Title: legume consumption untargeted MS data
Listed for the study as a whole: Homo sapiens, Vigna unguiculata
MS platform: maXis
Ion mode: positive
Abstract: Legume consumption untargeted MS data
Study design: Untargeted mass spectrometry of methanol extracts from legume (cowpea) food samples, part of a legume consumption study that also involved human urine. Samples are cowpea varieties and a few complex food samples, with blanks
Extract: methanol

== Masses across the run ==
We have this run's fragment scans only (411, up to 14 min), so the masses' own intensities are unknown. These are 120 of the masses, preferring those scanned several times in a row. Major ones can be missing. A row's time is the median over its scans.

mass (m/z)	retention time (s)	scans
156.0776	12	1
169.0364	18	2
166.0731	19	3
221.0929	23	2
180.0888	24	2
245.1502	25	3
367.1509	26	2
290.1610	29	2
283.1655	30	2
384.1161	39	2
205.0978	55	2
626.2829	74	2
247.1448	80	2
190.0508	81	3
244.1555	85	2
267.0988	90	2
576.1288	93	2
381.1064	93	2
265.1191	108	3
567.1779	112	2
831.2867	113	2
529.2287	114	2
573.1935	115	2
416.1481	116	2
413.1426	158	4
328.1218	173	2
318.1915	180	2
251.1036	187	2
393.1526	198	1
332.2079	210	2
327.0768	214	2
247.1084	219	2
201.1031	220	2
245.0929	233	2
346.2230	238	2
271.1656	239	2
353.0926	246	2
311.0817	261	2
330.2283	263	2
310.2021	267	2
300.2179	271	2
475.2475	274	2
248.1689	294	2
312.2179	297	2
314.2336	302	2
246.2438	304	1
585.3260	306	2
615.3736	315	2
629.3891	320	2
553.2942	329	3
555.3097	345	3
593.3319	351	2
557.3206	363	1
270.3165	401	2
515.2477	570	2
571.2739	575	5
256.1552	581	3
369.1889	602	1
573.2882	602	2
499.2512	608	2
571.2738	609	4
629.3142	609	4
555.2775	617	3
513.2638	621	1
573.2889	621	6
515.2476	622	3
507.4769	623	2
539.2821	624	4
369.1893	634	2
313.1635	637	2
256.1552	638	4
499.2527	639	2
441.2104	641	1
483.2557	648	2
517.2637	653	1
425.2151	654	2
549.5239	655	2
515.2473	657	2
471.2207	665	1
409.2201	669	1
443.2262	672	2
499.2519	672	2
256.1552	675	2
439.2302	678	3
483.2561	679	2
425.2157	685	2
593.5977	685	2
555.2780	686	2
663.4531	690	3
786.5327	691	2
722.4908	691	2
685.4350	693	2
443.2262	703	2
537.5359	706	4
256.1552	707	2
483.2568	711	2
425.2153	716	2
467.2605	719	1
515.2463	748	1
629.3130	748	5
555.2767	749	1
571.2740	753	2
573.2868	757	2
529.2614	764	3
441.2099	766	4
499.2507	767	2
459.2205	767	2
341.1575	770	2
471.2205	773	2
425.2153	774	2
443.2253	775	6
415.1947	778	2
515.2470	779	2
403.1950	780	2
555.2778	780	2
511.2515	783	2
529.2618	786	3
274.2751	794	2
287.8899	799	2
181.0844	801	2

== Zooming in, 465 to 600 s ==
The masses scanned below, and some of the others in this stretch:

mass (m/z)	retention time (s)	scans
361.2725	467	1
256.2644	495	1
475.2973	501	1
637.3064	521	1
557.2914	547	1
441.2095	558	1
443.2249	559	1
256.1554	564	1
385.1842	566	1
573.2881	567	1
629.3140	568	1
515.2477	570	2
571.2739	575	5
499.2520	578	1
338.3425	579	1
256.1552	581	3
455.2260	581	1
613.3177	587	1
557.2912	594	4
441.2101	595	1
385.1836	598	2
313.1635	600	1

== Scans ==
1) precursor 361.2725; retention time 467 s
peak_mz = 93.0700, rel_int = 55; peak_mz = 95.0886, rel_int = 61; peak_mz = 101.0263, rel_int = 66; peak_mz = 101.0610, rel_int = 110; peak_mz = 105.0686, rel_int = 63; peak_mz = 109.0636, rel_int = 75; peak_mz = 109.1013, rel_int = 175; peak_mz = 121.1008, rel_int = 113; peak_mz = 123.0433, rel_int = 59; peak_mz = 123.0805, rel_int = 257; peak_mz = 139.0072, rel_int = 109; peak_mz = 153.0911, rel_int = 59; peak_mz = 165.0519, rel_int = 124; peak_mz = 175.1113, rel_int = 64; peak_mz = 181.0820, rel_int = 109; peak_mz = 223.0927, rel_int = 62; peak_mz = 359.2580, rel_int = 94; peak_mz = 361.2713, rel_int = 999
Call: Small ions: 109.1013 C8H13+, 101.0610 C5H9O2+, 93.0700 C7H9+.

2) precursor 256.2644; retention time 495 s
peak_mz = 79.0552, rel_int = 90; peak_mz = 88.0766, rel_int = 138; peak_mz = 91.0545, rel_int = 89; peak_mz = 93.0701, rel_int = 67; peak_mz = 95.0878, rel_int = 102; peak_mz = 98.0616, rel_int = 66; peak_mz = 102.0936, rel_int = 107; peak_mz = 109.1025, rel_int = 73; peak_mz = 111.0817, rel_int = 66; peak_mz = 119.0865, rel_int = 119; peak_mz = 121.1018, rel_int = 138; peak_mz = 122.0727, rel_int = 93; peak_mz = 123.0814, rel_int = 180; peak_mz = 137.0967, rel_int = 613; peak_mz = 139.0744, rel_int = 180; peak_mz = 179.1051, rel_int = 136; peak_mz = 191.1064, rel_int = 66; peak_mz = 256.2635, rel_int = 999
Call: Ion formula C16H34NO+; adduct and structure open.

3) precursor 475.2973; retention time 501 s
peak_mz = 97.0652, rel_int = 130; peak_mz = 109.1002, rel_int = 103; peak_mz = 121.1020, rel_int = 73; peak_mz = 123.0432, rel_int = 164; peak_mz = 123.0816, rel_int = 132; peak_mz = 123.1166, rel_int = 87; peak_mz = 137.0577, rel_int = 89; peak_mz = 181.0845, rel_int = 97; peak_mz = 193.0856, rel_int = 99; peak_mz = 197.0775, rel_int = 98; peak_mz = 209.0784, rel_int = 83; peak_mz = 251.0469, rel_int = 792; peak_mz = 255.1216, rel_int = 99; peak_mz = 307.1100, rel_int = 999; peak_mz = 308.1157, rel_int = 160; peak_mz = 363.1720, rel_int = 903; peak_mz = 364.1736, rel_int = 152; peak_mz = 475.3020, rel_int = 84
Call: Best ion formula, uncertain: C28H44O4P+. A better scan would help confirm this.

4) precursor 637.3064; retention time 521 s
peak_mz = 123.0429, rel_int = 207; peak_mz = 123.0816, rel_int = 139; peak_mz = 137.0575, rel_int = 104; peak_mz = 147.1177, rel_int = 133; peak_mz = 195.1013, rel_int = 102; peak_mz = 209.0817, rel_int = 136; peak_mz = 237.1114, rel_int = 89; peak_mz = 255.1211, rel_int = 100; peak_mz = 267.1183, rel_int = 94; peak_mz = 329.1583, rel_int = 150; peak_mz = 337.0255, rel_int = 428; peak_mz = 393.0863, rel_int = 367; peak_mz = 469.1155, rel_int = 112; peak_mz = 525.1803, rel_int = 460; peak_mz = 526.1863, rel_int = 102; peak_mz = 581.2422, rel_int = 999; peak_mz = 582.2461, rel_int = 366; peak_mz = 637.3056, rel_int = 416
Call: Small ions: 147.1177 C11H15+. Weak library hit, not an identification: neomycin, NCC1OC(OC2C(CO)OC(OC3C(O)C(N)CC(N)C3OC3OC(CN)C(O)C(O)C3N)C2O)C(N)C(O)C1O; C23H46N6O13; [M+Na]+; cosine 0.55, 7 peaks.

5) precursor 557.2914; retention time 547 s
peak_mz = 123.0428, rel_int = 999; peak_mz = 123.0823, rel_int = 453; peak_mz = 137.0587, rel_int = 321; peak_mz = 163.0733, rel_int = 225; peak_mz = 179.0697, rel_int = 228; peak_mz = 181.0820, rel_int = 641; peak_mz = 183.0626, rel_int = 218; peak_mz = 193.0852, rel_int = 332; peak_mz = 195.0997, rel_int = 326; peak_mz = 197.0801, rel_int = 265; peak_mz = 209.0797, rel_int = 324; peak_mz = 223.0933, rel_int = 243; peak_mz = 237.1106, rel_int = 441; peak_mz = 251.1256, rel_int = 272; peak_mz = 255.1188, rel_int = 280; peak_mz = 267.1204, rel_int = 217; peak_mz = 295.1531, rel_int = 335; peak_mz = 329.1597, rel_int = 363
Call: No confident match or formula.

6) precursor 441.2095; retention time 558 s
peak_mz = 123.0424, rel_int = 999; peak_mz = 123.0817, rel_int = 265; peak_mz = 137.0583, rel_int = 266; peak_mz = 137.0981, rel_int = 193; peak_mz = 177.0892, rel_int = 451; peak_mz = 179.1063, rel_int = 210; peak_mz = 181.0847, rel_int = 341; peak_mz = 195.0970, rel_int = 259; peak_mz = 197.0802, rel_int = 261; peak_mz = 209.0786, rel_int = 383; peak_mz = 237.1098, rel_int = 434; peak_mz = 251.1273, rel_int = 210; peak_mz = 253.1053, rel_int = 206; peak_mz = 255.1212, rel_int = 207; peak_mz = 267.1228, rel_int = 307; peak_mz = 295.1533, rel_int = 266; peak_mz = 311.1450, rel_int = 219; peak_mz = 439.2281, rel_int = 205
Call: Precursor loses C6H10O4 to 295.1533.

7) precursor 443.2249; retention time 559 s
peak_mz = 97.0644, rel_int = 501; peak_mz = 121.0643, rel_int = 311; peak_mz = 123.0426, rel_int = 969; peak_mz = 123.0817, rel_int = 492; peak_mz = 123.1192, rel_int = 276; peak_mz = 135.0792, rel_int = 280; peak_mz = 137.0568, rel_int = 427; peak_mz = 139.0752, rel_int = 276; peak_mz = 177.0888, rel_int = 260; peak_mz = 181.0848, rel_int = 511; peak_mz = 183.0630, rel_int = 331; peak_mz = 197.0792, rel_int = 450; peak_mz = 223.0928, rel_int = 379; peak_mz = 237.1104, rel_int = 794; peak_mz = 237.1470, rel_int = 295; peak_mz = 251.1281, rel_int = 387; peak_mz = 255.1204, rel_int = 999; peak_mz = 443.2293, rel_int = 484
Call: C20H36NaO9+; most likely C20H36O9 as [M+Na]+. No structure assigned. Estimated probability 0.71.
Fragment ions: 97.0644 C6H9O+; 135.0792 C7H12NaO+; 139.0752 C8H11O2+; 177.0888 C9H14NaO2+; 181.0848 C8H14NaO3+; 183.0630 C7H12NaO4+; 237.1470 C12H22NaO3+; 251.1281 C12H20NaO4+; 443.2293 precursor

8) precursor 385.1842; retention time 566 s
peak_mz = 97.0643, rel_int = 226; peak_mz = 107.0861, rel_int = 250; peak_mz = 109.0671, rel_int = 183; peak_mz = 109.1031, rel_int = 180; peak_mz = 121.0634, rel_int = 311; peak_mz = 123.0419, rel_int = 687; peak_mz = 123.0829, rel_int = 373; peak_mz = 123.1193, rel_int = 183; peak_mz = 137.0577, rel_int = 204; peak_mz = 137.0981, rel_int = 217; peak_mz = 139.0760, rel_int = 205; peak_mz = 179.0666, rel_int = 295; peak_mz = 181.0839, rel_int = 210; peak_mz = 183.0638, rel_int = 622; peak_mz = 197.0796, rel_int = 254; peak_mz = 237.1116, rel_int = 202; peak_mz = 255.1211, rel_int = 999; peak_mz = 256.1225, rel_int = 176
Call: Small ions: 107.0861 C8H11+.

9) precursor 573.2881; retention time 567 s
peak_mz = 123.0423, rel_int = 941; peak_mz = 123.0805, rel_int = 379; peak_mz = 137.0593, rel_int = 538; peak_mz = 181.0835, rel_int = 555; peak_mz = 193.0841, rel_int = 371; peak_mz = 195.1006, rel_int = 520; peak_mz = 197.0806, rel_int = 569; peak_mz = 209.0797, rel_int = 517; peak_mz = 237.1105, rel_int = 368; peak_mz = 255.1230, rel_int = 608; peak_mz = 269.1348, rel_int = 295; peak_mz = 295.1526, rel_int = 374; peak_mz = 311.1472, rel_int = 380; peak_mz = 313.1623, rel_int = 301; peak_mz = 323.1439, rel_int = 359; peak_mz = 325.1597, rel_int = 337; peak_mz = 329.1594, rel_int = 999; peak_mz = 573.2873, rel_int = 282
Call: Unassigned.

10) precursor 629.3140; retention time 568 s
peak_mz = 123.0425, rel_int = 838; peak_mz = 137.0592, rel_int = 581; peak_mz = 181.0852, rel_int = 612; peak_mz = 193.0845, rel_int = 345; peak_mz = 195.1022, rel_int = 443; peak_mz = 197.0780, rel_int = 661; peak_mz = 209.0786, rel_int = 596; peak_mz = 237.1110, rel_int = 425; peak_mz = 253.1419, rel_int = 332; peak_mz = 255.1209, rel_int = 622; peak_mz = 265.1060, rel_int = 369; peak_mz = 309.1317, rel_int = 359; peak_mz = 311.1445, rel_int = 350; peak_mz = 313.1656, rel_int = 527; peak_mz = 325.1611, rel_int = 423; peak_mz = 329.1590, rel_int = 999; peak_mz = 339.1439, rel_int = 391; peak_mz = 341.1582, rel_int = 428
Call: Not annotated.

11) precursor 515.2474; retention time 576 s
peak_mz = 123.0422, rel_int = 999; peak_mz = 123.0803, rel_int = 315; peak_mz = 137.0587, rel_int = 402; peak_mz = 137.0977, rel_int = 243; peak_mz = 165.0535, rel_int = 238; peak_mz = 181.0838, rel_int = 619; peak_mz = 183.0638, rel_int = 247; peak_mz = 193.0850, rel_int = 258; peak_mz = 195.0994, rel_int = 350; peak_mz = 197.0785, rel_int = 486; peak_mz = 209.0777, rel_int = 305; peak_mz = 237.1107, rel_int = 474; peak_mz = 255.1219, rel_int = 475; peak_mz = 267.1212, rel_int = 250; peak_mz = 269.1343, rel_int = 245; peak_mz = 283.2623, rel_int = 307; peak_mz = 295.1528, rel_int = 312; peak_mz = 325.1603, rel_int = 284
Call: Best ion formula, uncertain: C21H35N6O9+. This spectrum alone may not be enough to confirm it. Estimated probability 0.79.
Fragment ions: 137.0977 C9H13O+; 193.0850 C7H9N6O+; 283.2623 C14H31N6+

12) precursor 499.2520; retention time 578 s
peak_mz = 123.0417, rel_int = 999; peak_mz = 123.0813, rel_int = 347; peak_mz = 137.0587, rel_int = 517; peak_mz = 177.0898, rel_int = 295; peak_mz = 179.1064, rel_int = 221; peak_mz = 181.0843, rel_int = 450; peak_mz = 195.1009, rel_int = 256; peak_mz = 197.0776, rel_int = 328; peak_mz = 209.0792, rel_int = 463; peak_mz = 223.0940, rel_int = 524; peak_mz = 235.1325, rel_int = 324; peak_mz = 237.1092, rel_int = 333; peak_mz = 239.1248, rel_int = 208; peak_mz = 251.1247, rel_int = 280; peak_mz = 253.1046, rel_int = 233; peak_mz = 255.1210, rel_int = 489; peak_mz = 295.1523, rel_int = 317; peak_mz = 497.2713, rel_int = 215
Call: Unknown.

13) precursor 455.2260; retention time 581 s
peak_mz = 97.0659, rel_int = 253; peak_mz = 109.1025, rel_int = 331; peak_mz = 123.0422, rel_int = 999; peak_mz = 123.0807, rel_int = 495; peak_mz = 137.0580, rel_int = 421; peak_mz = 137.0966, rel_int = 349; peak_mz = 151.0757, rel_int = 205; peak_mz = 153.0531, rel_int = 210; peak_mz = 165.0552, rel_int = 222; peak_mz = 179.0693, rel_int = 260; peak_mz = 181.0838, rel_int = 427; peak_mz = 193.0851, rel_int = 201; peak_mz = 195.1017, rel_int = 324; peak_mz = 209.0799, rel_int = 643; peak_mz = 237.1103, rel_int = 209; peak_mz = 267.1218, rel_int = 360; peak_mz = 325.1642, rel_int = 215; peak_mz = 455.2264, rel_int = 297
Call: Small ions: 109.1025 C8H13+, 97.0659 C6H9O+.

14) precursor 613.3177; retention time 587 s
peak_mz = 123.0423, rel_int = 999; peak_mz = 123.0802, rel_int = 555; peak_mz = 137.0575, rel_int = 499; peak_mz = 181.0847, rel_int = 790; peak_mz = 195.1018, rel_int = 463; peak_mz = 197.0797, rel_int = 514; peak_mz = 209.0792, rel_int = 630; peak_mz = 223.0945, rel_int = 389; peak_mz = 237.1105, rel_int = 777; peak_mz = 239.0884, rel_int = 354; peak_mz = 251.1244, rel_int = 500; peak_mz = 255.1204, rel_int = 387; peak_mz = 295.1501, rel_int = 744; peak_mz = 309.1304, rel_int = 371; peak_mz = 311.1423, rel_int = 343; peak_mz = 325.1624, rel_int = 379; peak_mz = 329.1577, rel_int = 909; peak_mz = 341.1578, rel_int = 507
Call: No annotation.

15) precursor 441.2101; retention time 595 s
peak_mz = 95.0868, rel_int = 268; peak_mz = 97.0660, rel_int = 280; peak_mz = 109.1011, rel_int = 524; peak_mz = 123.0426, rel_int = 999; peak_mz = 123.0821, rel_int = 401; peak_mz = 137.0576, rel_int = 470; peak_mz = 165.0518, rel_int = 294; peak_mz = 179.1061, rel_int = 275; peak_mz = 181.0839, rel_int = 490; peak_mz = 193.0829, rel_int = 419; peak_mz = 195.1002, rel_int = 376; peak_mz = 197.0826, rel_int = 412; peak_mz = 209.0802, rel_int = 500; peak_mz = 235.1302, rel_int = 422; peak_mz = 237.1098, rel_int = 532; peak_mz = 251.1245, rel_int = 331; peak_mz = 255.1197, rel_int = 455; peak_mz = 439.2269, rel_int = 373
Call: Small ions: 109.1011 C8H13+, 97.0660 C6H9O+, 95.0868 C7H11+.

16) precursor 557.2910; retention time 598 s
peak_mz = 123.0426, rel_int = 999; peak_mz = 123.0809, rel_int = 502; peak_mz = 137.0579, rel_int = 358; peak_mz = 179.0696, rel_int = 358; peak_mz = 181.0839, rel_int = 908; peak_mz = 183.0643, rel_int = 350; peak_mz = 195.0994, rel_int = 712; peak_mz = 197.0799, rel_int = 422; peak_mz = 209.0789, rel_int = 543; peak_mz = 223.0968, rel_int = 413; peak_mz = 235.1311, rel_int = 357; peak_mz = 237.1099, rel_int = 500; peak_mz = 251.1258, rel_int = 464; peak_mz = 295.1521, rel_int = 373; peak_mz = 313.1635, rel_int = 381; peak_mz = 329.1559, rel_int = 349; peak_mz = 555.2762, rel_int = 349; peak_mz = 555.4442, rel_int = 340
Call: Unassigned.

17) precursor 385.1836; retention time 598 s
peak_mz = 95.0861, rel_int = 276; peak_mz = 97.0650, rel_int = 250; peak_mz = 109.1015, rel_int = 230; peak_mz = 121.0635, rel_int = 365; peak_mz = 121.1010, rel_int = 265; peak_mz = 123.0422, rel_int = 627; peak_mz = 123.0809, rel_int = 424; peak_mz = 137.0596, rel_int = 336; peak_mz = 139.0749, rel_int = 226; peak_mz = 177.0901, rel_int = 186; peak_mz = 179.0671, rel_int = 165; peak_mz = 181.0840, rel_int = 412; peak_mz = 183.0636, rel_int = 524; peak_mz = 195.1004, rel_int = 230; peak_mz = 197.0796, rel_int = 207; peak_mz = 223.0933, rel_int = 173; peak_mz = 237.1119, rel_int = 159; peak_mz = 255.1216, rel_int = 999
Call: Small ions: 109.1015 C8H13+, 95.0861 C7H11+.

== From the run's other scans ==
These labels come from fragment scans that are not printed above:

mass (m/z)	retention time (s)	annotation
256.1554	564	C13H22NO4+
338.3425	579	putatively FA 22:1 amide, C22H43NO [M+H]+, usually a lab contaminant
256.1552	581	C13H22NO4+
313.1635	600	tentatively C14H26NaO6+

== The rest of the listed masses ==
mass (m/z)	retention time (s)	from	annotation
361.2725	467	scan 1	no label
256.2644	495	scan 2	probably C16H34NO+
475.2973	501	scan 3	tentatively C28H44O4P+
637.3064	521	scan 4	no label
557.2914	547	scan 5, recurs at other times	no label (perhaps background, or a peak's tail)
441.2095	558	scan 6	no label
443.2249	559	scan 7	probably C20H36O9 [M+Na]+
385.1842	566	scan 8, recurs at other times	no label (perhaps background, or a peak's tail)
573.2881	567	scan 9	no label
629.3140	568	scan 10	no label
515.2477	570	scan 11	tentatively C21H35N6O9+
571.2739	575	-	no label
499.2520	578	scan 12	no label
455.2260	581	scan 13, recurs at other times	no label (perhaps background, or a peak's tail)
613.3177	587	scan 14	no label
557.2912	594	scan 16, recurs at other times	no label (perhaps background, or a peak's tail)
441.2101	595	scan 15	no label
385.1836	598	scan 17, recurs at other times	no label (perhaps background, or a peak's tail)